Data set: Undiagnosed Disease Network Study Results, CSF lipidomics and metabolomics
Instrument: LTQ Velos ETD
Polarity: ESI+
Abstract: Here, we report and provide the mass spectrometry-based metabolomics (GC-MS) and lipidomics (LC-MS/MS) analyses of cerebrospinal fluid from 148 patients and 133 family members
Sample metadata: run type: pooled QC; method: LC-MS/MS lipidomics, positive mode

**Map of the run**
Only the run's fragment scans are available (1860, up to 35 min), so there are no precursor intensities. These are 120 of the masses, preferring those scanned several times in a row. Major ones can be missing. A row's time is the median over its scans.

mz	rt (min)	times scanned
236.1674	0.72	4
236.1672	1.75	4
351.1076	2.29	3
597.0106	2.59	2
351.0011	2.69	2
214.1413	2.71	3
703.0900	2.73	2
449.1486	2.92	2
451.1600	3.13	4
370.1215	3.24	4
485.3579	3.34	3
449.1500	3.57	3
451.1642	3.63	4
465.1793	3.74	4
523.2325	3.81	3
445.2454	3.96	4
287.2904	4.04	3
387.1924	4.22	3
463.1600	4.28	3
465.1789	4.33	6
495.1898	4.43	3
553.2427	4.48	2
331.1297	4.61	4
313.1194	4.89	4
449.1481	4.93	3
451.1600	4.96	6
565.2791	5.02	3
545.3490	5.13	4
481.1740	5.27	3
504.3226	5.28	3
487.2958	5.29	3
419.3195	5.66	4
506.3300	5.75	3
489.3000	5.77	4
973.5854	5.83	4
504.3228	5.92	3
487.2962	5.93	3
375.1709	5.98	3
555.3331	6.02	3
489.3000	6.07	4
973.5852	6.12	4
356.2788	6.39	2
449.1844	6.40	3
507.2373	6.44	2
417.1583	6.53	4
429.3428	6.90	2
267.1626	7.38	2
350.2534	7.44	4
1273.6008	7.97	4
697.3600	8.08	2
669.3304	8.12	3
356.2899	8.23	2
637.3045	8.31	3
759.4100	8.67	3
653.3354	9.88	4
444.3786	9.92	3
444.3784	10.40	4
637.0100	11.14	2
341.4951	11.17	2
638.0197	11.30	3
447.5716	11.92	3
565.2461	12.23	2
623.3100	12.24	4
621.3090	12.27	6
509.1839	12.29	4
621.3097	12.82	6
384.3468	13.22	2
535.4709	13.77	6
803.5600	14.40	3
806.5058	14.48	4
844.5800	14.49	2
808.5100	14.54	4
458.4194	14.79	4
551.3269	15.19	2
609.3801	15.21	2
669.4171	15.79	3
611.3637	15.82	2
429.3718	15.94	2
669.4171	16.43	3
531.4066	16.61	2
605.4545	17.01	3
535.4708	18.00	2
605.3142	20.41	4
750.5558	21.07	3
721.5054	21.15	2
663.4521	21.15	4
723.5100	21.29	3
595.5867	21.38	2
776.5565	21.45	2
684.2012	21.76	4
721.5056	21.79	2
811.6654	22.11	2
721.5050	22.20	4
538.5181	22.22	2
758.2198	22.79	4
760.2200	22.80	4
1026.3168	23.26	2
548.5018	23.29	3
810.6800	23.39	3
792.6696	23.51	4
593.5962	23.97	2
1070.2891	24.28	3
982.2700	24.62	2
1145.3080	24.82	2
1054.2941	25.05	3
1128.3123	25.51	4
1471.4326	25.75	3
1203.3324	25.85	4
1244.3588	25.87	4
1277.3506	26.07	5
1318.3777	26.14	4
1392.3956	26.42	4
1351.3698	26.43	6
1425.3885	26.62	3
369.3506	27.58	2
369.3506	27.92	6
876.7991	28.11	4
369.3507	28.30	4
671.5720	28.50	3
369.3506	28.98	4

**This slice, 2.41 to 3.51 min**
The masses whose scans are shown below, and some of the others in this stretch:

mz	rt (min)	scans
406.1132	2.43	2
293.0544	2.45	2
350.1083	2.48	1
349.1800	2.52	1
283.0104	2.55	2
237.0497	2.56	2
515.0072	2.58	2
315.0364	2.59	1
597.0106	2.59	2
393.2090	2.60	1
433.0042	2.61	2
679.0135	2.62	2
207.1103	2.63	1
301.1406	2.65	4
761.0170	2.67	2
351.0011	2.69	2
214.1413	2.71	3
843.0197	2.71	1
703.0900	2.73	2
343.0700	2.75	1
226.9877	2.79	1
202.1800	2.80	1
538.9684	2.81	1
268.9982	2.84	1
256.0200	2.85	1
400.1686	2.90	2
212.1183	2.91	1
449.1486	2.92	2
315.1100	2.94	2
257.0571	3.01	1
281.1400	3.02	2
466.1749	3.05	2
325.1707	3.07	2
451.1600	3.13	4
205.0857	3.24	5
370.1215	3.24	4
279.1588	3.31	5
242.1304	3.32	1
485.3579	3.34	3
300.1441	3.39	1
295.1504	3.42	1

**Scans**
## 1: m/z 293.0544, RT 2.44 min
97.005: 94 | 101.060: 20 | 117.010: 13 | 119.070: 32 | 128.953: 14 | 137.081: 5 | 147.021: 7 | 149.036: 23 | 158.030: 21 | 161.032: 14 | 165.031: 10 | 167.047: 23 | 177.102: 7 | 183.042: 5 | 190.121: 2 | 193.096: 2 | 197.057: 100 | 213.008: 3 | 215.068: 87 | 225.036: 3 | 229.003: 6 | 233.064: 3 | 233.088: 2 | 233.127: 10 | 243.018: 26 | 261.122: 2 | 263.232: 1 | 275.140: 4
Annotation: Best formula C7H18O8P2 as [M+H]+; not identified further.
Peak formulas, by exact mass:
- 97.005 CH6O3P+ (loss of C6H13O5P)
- 101.060 C5H9O2+
- 119.070 C5H11O3+ (loss of C2H8O5P2)
- 137.081 C5H13O4+ (loss of C2H6O4P2)
- 147.021 C5H8O3P+
- 149.036 C5H10O3P+
- 165.031 C5H10O4P+
- 167.047 C5H12O4P+ (loss of C2H7O4P)
- 183.042 C5H12O5P+ (loss of C2H7O3P)
- 197.057 C6H14O5P+ (loss of CH5O3P)
- 229.003 C5H11O6P2+
- 243.018 C6H13O6P2+

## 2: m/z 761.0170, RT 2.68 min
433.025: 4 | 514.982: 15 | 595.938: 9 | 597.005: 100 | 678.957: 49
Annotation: Reads as salt cluster ion (C18H27O18Na10+). This scan alone may not settle the call. (p = 0.84)

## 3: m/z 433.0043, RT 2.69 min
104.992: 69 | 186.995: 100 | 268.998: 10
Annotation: Reads as salt cluster ion (C10H15O10Na6+). (p = 0.87)

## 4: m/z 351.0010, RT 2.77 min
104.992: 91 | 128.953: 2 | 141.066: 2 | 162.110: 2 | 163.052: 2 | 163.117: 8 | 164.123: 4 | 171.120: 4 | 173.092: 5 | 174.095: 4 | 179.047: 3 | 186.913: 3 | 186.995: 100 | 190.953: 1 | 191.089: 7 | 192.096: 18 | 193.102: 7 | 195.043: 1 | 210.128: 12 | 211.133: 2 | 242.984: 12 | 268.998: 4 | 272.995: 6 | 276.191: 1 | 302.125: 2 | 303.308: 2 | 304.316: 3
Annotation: Reads as salt cluster ion (C8H12O8Na5+). (p = 0.97)

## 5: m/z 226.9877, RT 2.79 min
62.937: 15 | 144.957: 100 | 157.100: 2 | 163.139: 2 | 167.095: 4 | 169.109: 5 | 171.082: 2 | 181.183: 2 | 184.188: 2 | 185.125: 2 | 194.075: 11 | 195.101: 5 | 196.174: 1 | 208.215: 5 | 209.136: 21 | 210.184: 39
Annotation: Reads as salt cluster ion (C4H7O5Na4+). This scan alone may not settle the call. (p = 0.95)

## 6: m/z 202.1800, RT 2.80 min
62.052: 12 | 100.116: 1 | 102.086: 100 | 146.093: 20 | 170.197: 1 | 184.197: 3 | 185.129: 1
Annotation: Composition C11H24NO2+; not identified further. This scan alone may not settle the call. Much of the strong signal is not assigned to this ion.

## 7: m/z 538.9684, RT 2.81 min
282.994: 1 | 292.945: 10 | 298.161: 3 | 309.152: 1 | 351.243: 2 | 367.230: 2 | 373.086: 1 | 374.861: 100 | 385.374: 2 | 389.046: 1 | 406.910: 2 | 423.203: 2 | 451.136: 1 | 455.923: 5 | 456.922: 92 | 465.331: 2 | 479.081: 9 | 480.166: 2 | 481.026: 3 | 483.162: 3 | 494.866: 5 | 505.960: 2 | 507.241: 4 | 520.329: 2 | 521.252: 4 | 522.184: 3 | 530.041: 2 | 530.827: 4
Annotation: Likely inorganic or metal-containing ion. This scan alone may not settle the call. (p = 0.78)

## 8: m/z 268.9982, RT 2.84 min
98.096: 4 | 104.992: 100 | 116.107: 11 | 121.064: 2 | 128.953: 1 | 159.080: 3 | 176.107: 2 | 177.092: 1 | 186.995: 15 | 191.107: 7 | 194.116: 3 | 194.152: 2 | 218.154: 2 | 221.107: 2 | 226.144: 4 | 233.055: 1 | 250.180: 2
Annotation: Reads as salt cluster ion (C6H9O6Na4+). (p = 0.96)

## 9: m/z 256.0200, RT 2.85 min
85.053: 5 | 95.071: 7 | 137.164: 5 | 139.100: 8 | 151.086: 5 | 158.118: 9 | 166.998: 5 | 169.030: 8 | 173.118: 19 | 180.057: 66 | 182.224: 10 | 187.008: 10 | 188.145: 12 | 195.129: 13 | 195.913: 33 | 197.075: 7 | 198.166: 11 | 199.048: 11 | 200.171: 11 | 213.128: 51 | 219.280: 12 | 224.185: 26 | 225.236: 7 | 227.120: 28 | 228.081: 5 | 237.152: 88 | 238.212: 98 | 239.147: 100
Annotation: No formula scored well. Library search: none.

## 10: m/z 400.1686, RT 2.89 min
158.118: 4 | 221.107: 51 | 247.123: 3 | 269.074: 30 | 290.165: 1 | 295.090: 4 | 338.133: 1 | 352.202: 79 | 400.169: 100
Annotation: Level 2: Quetiapine Sulfoxide | C21H25N3O3S | [M+H]+ | O=S1c2ccccc2N=C(N2CCN(CCOCCO)CC2)c2ccccc21.
Peak formulas, by exact mass:
- 158.118 C8H16NO2+
- 221.107 C15H13N2+ (loss of C6H13NO3S)
- 247.123 C17H15N2+ (loss of C4H11NO3S)
- 269.074 C15H13N2OS+ (loss of C6H13NO2)
- 295.090 C17H15N2OS+ (loss of C4H11NO2)
- 352.202 C21H26N3O2+ (loss of OS)
- 400.169 C21H26N3O3S+ precursor

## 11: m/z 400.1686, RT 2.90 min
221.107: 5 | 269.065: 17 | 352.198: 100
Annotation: Tentative composition C21H26N3O3S+. This scan alone may not settle the call. Much of the strong signal is not assigned to this ion.

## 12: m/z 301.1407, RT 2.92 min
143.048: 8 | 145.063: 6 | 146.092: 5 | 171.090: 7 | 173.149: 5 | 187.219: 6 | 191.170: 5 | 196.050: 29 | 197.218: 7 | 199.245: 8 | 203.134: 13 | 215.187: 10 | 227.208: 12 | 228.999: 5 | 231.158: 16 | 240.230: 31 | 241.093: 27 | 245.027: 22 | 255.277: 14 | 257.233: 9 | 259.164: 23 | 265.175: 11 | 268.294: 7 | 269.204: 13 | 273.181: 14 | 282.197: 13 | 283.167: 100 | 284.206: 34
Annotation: Composition C16H22NaO4+; not identified further. Another ion of the same compound would help confirm this.

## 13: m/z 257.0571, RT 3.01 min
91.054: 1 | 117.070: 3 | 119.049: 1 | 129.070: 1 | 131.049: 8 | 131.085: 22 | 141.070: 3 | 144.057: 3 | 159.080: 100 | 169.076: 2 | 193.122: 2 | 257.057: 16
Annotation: Losses from the precursor: H3PO4 to 159.080. Fragments with one fitting formula: 131.085 C10H11+. Formula candidates: C11H14O5P+, score 0.49; C12H14ClO4+, score 0.23; C13H14KO3+, score 0.09. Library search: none.

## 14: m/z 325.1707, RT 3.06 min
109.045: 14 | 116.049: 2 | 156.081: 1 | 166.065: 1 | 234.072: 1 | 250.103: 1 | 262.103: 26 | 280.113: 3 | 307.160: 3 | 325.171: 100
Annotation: Citalopram, C20H21FN2O, [M+H]+, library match (level 2). SMILES CN(C)CCCC1(c2ccc(F)cc2)OCc2cc(C#N)ccc21.
Peak formulas, by exact mass:
- 109.045 C7H6F+ fluorobenzyl
- 116.049 C8H6N+
- 156.081 C11H10N+ (loss of C9H12FNO)
- 250.103 C17H13FN+ (loss of C3H9NO)
- 262.103 C18H13FN+
- 280.113 C18H15FNO+ (loss of C2H7N)
- 307.160 C20H20FN2+ (loss of H2O)
- 325.171 C20H22FN2O+ precursor

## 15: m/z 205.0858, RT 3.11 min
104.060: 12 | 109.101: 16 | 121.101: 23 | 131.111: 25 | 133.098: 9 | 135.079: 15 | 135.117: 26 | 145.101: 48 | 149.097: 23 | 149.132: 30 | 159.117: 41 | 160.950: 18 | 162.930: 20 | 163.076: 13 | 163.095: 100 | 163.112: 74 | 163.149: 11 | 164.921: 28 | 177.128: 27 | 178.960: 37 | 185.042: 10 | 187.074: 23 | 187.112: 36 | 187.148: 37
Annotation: Tentative composition C12H13O3+. This scan alone may not settle the call.

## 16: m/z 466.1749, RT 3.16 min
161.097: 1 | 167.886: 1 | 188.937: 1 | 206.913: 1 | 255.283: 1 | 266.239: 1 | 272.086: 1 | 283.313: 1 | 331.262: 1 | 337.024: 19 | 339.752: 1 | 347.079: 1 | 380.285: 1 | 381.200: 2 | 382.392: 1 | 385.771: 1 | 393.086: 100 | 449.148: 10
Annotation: Formula candidates: C28H24N3O4+, score 0.90. The first would be C28H23N3O4 as [M+H]+. Assuming C28H24N3O4+: assigned product ions: 449.148 C28H21N2O4+, 393.086 C24H13N2O4+. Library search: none.

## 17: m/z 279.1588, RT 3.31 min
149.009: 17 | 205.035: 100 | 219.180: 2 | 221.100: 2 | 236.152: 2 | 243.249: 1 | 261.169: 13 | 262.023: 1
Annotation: Composition C16H23O4+; not identified further. This scan alone may not settle the call. Much of the strong signal is not assigned to this ion.

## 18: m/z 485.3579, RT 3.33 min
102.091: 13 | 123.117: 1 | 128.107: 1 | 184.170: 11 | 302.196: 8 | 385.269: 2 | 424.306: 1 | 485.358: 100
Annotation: Ion C26H49N2O6+, likely [M+H]+ of C26H48N2O6; structure open. (p = 0.99).
Chance of each structure for C26H48N2O6 [M+H]+:
- CC1(C)CC(OC(=O)CCC(=O)OC2CC(C)(C)N(CCO)C(C)(C)C2)CC(C)(C)N1CCO (49%)
- CCON1C(C)(C)CC(OC(=O)CCC(=O)OC2CC(C)(C)N(OCC)C(C)(C)C2)CC1(C)C (5%)
- none of these (46%)
Peak formulas, by exact mass:
- 102.091 C5H12NO+
- 123.117 C9H15+
- 128.107 C7H14NO+
- 184.170 C11H22NO+
- 302.196 C15H28NO5+ (loss of C11H21NO)
- 385.269 C20H37N2O5+ (loss of C6H12O)
- 424.306 C24H42NO5+ (loss of C2H7NO)
- 485.358 C26H49N2O6+ precursor

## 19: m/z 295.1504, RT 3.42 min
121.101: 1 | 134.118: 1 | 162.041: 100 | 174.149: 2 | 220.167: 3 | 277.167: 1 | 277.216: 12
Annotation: Fragments with one fitting formula: 162.041 C6H4N5O+. Formula candidates: C12H27N2O2S2+, score 0.27. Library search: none.

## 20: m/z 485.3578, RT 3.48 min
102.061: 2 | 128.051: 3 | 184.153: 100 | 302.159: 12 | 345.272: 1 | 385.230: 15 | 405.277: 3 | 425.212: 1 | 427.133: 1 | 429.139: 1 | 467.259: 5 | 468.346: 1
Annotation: Tentative composition C26H49N2O6+. This scan alone may not settle the call. Much of the strong signal is not assigned to this ion.

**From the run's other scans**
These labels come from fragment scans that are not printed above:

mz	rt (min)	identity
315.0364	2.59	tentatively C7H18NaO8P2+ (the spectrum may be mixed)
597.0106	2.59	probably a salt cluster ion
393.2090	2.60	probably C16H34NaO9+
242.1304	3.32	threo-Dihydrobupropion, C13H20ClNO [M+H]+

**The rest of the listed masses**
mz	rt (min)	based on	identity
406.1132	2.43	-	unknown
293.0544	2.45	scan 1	probably C7H18O8P2 [M+H]+
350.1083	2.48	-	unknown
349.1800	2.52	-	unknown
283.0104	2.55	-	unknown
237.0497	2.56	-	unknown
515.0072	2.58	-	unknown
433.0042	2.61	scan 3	probably a salt cluster ion
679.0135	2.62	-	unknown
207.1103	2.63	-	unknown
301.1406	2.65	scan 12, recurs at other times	probably C16H22NaO4+ (perhaps background, or a peak's tail)
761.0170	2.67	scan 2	probably a salt cluster ion
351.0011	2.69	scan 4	probably a salt cluster ion
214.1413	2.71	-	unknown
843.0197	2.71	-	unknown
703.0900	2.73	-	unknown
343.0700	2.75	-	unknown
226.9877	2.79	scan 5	probably a salt cluster ion
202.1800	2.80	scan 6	probably C11H24NO2+ (the spectrum may be mixed)
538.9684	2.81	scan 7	probably an inorganic or metal-containing ion
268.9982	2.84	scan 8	probably a salt cluster ion
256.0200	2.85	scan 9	unknown
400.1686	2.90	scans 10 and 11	putatively Quetiapine Sulfoxide, C21H25N3O3S [M+H]+
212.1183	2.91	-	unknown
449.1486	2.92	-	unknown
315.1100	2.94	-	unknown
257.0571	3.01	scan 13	unknown
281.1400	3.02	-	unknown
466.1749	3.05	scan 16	unknown
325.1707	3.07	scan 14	putatively Citalopram, C20H21FN2O [M+H]+
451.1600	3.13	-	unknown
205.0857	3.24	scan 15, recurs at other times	tentatively C12H13O3+ (perhaps background, or a peak's tail)
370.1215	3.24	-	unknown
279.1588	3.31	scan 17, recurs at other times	probably C16H23O4+ (the spectrum may be mixed) (perhaps background, or a peak's tail)
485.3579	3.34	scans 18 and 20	probably C26H48N2O6 [M+H]+
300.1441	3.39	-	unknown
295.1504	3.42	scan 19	unknown